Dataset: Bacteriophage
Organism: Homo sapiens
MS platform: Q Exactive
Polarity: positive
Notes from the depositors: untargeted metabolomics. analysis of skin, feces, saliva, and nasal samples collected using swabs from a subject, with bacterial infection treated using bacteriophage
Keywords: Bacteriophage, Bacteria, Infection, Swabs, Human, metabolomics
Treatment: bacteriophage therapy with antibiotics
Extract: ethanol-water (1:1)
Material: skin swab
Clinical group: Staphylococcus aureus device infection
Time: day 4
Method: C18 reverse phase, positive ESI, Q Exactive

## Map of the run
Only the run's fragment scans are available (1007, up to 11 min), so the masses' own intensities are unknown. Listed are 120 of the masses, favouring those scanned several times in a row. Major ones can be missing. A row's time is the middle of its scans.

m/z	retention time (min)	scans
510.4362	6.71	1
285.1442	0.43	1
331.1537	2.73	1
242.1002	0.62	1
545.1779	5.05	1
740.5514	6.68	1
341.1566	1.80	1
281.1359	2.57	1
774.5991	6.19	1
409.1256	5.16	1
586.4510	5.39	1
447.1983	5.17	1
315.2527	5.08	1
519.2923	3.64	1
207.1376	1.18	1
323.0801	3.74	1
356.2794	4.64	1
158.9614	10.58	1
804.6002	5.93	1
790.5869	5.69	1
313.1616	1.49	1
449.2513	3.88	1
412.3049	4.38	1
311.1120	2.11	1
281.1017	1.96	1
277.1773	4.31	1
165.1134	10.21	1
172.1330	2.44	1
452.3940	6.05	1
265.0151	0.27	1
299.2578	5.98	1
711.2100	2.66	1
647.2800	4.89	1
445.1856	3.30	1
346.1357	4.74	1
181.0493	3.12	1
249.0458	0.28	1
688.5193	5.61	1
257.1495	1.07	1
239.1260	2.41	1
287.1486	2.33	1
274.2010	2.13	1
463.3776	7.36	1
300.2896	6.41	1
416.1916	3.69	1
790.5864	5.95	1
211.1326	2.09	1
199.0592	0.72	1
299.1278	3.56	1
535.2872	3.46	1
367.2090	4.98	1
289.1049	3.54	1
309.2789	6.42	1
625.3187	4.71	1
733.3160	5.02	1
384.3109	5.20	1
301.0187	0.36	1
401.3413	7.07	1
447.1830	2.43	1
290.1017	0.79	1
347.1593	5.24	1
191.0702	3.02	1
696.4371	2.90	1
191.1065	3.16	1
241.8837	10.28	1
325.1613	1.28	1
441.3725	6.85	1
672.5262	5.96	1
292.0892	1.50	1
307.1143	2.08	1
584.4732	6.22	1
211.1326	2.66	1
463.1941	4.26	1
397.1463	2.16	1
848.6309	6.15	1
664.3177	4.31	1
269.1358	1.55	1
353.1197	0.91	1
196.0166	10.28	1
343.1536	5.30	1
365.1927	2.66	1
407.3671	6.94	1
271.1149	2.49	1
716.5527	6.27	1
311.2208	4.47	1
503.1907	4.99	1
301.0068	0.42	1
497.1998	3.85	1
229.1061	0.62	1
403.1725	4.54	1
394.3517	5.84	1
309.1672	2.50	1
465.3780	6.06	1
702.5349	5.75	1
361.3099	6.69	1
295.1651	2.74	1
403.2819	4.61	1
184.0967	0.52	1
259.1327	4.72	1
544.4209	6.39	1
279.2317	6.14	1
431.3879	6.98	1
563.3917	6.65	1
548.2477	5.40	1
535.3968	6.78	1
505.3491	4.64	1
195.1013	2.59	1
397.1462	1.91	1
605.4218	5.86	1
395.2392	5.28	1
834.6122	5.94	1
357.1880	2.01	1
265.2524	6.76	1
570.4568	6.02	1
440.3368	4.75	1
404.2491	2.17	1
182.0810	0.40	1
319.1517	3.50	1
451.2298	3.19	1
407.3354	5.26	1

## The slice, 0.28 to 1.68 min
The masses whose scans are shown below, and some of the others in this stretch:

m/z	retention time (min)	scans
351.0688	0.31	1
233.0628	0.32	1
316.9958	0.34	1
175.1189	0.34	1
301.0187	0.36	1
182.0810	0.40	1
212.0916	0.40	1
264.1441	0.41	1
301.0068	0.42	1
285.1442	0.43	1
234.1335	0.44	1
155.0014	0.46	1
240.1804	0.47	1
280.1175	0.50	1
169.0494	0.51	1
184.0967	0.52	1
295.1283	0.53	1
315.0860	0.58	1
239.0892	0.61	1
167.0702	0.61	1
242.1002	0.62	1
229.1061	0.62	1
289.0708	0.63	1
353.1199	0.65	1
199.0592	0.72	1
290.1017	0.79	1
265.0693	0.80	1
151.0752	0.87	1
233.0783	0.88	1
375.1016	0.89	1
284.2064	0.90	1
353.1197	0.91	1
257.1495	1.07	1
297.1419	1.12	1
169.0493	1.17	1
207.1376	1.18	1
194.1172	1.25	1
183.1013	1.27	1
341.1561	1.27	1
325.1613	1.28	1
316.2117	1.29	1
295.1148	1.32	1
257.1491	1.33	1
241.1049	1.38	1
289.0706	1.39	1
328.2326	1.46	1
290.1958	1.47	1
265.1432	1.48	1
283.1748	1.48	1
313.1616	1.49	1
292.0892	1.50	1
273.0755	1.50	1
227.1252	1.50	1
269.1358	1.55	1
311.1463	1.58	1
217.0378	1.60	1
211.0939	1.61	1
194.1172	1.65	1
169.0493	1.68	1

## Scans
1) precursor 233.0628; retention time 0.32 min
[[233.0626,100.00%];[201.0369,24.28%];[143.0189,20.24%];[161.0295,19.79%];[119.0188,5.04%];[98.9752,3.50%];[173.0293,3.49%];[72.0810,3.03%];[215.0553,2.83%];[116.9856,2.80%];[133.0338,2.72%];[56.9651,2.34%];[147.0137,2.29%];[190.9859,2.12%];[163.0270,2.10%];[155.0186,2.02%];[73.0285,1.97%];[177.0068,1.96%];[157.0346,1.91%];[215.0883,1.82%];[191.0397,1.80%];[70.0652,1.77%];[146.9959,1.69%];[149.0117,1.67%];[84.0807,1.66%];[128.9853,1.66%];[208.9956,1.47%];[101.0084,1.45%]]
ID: Ion C7H14NaO7+, likely [M+Na]+ of C7H14O7; structure open. Class: Organooxygen compounds.
Structure candidates for C7H14O7 [M+Na]+, most likely first: 0.19 1-methoxycyclohexane-1,2,3,4,5,6-hexol, COC1(O)C(O)C(O)C(O)C(O)C1O; 0.09 6-(hydroxymethyl)-2-methoxyoxane-2,3,4,5-tetrol, COC1(O)OC(CO)C(O)C(O)C1O; 0.04 6-(hydroxymethyl)-6-methoxyoxane-2,3,4,5-tetrol, COC1(CO)OC(O)C(O)C(O)C1O; 0.04 2-(hydroxymethyl)-6-methoxyoxane-2,3,4,5-tetrol, COC1OC(O)(CO)C(O)C(O)C1O; 0.64 other
Peaks: 73.0285 C3H5O2+; 201.0369 C6H10NaO6+ (loss of CH4O); 233.0626 precursor

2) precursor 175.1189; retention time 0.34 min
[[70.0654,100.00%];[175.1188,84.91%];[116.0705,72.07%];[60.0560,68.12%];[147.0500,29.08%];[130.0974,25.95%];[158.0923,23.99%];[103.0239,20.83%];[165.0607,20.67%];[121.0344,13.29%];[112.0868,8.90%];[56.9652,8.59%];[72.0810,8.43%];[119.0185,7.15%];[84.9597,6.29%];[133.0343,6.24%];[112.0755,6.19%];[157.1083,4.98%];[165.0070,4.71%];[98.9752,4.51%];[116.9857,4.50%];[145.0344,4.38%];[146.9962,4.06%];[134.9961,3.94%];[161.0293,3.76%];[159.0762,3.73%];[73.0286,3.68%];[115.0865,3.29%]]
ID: Ion C6H15N4O2+, likely [M+H]+ of C6H14N4O2; structure open.
Structure candidates for C6H14N4O2 [M+H]+, most likely first: 0.49 Arginine, NC(N)=NCCCC(N)C(=O)O; 0.51 other
Peaks: 70.0654 C4H8N+; 72.0810 C4H10N+; 112.0868 C5H10N3+ (loss of CH5NO2); 116.0705 C5H10NO2+ (loss of CH5N3); 130.0974 C5H12N3O+ (loss of CH3NO); 157.1083 C6H13N4O+ (loss of H2O); 158.0923 C6H12N3O2+ (loss of NH3); 175.1188 precursor

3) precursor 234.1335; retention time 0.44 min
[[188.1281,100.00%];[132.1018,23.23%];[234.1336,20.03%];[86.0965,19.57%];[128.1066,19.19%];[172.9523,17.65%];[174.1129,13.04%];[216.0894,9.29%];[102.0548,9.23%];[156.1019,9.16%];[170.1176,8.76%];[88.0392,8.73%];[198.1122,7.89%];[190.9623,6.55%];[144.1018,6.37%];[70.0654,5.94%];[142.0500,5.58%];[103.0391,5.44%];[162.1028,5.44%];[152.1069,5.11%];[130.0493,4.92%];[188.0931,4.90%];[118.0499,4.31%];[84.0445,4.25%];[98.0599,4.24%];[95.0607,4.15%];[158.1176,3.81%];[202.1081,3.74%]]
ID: Ion C10H20NO5+, likely [M+H]+ of C10H19NO5; structure open. Class: Carboxylic acids and derivatives.
Structure candidates for C10H19NO5 [M+H]+, most likely first: 0.16 CC(C)CC(NCC(O)CC(=O)O)C(=O)O (in silico); 0.11 CC(C)CC(NCCC(O)C(=O)O)C(=O)O; 0.73 other
Peaks: 70.0654 C4H8N+; 84.0445 C4H6NO+; 86.0965 C5H12N+; 88.0392 C3H6NO2+; 98.0599 C5H8NO+; 102.0548 C4H8NO2+; 103.0391 C4H7O3+; 118.0499 C4H8NO3+; 128.1066 C7H14NO+; 130.0493 C5H8NO3+; 132.1018 C6H14NO2+; 144.1018 C7H14NO2+ (loss of C3H6O3); 152.1069 C9H14NO+; 156.1019 C8H14NO2+ (loss of C2H6O3); 170.1176 C9H16NO2+ (loss of CH2O2 + H2O); 174.1129 C8H16NO3+ (loss of C2H4O2); 188.1281 C9H18NO3+ (loss of CH2O2); 198.1122 C10H16NO3+ (loss of 2 H2O); 234.1336 precursor

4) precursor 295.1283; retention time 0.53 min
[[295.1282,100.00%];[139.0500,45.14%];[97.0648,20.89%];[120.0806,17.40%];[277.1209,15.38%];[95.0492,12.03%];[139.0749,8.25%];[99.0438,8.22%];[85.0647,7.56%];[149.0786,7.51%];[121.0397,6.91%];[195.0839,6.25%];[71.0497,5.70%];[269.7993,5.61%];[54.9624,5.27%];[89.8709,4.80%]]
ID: Ion C14H19N2O5+, likely [M+H]+ of C14H18N2O5; structure open.
Peaks: 71.0497 C4H7O+; 85.0647 C5H9O+; 95.0492 C6H7O+; 97.0648 C6H9O+; 99.0438 C5H7O2+; 120.0806 C8H10N+; 121.0397 C6H5N2O+; 139.0500 C6H7N2O2+; 139.0749 C8H11O2+; 295.1282 precursor

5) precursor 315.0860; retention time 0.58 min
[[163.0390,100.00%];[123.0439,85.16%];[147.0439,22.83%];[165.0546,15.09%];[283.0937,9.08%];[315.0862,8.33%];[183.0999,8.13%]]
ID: The ion is C17H15O6+.
Peaks: 123.0439 C7H7O2+; 147.0439 C9H7O2+; 163.0390 C9H7O3+; 165.0546 C9H9O3+; 315.0862 precursor

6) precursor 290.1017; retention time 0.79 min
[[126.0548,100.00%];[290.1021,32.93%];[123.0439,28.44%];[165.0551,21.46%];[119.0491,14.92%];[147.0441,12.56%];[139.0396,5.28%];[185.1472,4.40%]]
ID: Ion C15H16NO5+, likely [M+H]+ of C15H15NO5; structure open.
Peaks: 119.0491 C8H7O+; 123.0439 C7H7O2+; 126.0548 C6H8NO2+; 139.0396 C7H7O3+; 147.0441 C9H7O2+; 165.0551 C9H9O3+; 290.1021 precursor

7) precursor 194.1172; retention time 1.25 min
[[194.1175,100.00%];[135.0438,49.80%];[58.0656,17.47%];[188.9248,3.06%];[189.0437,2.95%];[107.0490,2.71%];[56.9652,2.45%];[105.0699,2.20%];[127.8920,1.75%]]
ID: Ion C11H16NO2+, likely [M]+ of C11H16NO2; structure open.
Structure candidates for C11H16NO2 [M]+, most likely first: 0.51 (4-carboxyphenyl)methyl-trimethylazanium, C[N+](C)(C)Cc1ccc(C(=O)O)cc1; 0.06 (3-carboxyphenyl)methyl-trimethylazanium, C[N+](C)(C)Cc1cccc(C(=O)O)c1; 0.43 other
Peaks: 58.0656 C3H8N+; 105.0699 C8H9+ (loss of C3H7NO2); 107.0490 C7H7O+ (loss of C4H9NO); 135.0438 C8H7O2+ (loss of C3H9N); 194.1175 precursor

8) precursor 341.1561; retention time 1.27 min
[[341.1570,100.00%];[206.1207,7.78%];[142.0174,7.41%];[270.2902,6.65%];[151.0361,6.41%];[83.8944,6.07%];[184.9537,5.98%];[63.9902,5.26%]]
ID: Ion formula probably C15H26NaO7+. A better scan would help confirm this.

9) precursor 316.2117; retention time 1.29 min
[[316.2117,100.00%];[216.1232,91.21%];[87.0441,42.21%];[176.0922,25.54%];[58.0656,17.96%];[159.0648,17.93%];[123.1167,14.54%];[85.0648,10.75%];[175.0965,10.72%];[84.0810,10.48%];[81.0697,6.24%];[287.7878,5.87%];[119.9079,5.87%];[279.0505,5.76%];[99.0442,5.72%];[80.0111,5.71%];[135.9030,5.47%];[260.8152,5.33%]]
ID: The ion is C16H30NO5+. A better scan would help confirm this.
Structure candidates for C16H29NO5 [M+H]+, most likely first: 0.19 COC(=O)CCC(=O)OCCN1C(C)(C)CC(O)CC1(C)C; 0.05 CC1(C)CC(O)CC(C)(C)N1CCOC(=O)CCCC(=O)O (in silico); 0.05 C=C(CC(=O)OC)OOCCN1C(C)(C)CC(O)CC1(C)C; 0.04 COC(=O)CCC(=O)OCCN1C(C)(C)CCC(O)C1(C)C; 0.67 other
Peaks: 58.0656 C3H8N+; 81.0697 C6H9+; 84.0810 C5H10N+; 85.0648 C5H9O+; 87.0441 C4H7O2+; 99.0442 C5H7O2+; 123.1167 C9H15+; 159.0648 C7H11O4+; 175.0965 C8H15O4+; 176.0922 C7H14NO4+; 216.1232 C10H18NO4+; 316.2117 precursor

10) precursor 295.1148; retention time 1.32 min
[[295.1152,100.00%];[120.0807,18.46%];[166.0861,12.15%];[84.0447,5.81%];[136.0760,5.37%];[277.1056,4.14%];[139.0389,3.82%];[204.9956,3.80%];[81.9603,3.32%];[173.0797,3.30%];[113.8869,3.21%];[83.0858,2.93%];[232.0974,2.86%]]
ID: Best formula C11H14N6O4 as [M+H]+; not identified further.
Peaks: 83.0858 C6H11+; 84.0447 C4H6NO+; 120.0807 C8H10N+; 136.0760 C8H10NO+; 139.0389 C7H7O3+; 295.1152 precursor

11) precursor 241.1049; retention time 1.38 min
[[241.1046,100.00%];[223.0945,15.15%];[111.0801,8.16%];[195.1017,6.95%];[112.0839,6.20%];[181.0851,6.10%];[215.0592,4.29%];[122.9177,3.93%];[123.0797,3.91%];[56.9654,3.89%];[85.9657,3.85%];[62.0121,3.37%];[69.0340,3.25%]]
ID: Ion formula probably C10H18NaO5+. A better scan would help confirm this.
Peaks: 69.0340 C4H5O+; 111.0801 C7H11O+; 123.0797 C8H11O+; 181.0851 C10H13O3+; 223.0945 C10H16NaO4+ (loss of H2O); 241.1046 precursor

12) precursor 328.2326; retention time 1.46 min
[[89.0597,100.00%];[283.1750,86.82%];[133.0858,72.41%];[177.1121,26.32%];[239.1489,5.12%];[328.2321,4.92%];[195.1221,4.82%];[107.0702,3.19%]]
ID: Tentatively CCOCCOCCOCCOCCOCCOCCO (C14H30O7, [M+NH4]+). Class: Organooxygen compounds.
Structure candidates for C14H30O7 [M+NH4]+, most likely first: 0.63 CCOCCOCCOCCOCCOCCOCCO; 0.37 other
Peaks: 89.0597 C4H9O2+; 133.0858 C6H13O3+; 177.1121 C8H17O4+; 195.1221 C8H19O5+; 239.1489 C10H23O6+ (loss of C4H11NO); 283.1750 C12H27O7+ (loss of C2H7N); 328.2321 precursor

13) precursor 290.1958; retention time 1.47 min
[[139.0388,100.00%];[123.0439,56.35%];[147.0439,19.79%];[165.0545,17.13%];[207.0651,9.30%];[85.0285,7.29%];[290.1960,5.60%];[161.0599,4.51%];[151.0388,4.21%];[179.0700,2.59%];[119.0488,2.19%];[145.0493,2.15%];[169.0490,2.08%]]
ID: Low-mass fragments fit 85.0285 C4H5O2+.

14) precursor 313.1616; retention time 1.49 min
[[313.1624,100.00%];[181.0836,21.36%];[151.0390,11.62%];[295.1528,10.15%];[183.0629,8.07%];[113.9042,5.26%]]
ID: Ion formula probably C14H26NaO6+. A better scan would help confirm this.
Peaks: 151.0390 C8H7O3+; 181.0836 C8H14NaO3+; 183.0629 C7H12NaO4+; 313.1624 precursor

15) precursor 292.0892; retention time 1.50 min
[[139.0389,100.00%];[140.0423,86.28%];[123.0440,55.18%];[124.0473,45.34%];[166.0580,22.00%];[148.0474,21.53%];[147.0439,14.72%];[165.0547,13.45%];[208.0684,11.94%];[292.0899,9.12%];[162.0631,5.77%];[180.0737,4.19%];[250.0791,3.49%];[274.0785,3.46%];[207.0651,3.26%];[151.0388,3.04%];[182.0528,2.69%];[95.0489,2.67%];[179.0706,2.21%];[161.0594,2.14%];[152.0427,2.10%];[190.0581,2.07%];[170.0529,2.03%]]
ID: The ion is C15H15O6+. What was isolated is the M+1 isotope of that ion.

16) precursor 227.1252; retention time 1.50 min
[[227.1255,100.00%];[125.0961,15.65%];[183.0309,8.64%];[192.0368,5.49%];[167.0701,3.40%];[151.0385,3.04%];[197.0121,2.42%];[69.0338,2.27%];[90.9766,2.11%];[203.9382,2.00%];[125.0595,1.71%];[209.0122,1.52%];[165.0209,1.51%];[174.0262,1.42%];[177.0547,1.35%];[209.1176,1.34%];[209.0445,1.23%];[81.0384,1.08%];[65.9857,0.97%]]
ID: No confident match or formula.

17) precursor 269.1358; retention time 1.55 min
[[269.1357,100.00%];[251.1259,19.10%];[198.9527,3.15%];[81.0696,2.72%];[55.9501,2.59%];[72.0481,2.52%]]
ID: Ion formula probably C12H22NaO5+.
Peaks: 81.0696 C6H9+; 251.1259 C12H20NaO4+ (loss of H2O); 269.1357 precursor

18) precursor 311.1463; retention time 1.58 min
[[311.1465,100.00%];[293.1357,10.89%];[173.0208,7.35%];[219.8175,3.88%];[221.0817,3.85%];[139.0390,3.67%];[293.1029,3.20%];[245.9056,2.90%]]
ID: Ion formula probably C14H24NaO6+.

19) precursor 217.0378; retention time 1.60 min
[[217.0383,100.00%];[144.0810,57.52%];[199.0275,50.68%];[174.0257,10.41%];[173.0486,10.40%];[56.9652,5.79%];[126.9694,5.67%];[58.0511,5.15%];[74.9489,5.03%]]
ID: Losses from the precursor: H2O to 199.0275, CO2 to 173.0486.

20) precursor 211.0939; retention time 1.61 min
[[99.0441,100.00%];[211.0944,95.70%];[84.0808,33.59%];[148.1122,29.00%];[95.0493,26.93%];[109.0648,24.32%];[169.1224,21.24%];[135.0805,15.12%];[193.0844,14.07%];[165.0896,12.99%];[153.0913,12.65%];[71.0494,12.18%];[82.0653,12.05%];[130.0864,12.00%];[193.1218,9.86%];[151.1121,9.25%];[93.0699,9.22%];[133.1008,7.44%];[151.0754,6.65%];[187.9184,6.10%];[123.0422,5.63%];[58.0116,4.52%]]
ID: Losses from the precursor: H2O to 193.0844, CH2O2 to 165.0896. Low-mass fragments fit 130.0864 C6H12NO2+, 99.0441 C5H7O2+, 82.0653 C5H8N+, 71.0494 C4H7O+.

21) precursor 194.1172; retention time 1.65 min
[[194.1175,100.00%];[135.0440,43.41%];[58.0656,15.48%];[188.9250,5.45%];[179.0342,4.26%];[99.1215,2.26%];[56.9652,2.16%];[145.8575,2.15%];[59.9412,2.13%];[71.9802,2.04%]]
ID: Tentatively (4-carboxyphenyl)methyl-trimethylazanium, C[N+](C)(C)Cc1ccc(C(=O)O)cc1 (C11H16NO2, [M]+).
Structure candidates for C11H16NO2 [M]+, most likely first: 0.64 (4-carboxyphenyl)methyl-trimethylazanium, C[N+](C)(C)Cc1ccc(C(=O)O)cc1; 0.03 (3-carboxyphenyl)methyl-trimethylazanium, C[N+](C)(C)Cc1cccc(C(=O)O)c1; 0.33 other
Peaks: 58.0656 C3H8N+; 135.0440 C8H7O2+ (loss of C3H9N); 194.1175 precursor

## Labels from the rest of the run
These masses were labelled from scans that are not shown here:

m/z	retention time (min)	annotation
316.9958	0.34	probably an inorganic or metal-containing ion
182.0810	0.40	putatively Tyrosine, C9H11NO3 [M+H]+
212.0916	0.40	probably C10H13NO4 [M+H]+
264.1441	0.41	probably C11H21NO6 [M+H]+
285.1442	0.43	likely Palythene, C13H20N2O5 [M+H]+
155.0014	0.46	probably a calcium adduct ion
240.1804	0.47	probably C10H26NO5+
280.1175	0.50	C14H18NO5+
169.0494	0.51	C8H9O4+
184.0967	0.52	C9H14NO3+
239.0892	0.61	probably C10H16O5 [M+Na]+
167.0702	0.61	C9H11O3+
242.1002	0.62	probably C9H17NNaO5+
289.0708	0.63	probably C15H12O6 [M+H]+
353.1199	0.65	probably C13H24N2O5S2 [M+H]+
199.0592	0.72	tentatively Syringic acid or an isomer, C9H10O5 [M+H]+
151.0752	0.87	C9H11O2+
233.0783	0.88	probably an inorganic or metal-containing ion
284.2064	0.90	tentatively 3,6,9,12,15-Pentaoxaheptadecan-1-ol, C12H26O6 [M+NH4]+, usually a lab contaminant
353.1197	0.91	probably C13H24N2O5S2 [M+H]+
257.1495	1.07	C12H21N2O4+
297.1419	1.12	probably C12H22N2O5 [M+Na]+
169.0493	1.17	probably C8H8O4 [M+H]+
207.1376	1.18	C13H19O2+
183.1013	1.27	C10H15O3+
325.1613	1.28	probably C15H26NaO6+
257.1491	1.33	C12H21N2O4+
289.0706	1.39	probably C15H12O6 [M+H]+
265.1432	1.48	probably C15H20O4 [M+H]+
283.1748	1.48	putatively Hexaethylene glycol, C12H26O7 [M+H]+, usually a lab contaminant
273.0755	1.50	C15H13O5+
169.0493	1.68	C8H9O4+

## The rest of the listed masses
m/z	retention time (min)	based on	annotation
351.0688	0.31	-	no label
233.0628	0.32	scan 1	probably C7H14O7 [M+Na]+
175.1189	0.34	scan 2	probably C6H14N4O2 [M+H]+
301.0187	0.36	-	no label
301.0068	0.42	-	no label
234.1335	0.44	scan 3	probably C10H19NO5 [M+H]+
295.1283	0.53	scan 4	probably C14H18N2O5 [M+H]+
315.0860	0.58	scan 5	C17H15O6+
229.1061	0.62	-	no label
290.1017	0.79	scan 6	probably C15H15NO5 [M+H]+
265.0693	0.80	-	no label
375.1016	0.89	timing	probably [M+Na]+ of the molecule that gives 353.1197 (C13H24N2O5S2)
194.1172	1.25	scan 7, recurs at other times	probably C11H16NO2 [M]+ (perhaps background, or a peak's tail)
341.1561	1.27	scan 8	tentatively C15H26NaO7+
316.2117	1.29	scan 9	probably C16H30NO5+
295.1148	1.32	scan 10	probably C11H14N6O4 [M+H]+
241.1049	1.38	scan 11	tentatively C10H18NaO5+
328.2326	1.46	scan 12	tentatively CCOCCOCCOCCOCCOCCOCCO, C14H30O7 [M+NH4]+, usually a lab contaminant
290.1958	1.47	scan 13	no label
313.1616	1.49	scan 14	tentatively C14H26NaO6+
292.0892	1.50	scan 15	perhaps an isotope peak of C15H15O6+
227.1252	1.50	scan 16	no label
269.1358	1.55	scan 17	tentatively C12H22NaO5+
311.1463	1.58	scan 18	tentatively C14H24NaO6+
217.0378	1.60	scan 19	no label
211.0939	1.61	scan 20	no label
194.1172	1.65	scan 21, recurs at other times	tentatively (4-carboxyphenyl)methyl-trimethylazanium, C11H16NO2 [M]+, usually a lab contaminant (perhaps background, or a peak's tail)

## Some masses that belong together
- At 0.91 min, 2 masses probably come from one molecule, C13H24N2O5S2: 353.1197 [M+H]+ and 375.1016 [M+Na]+.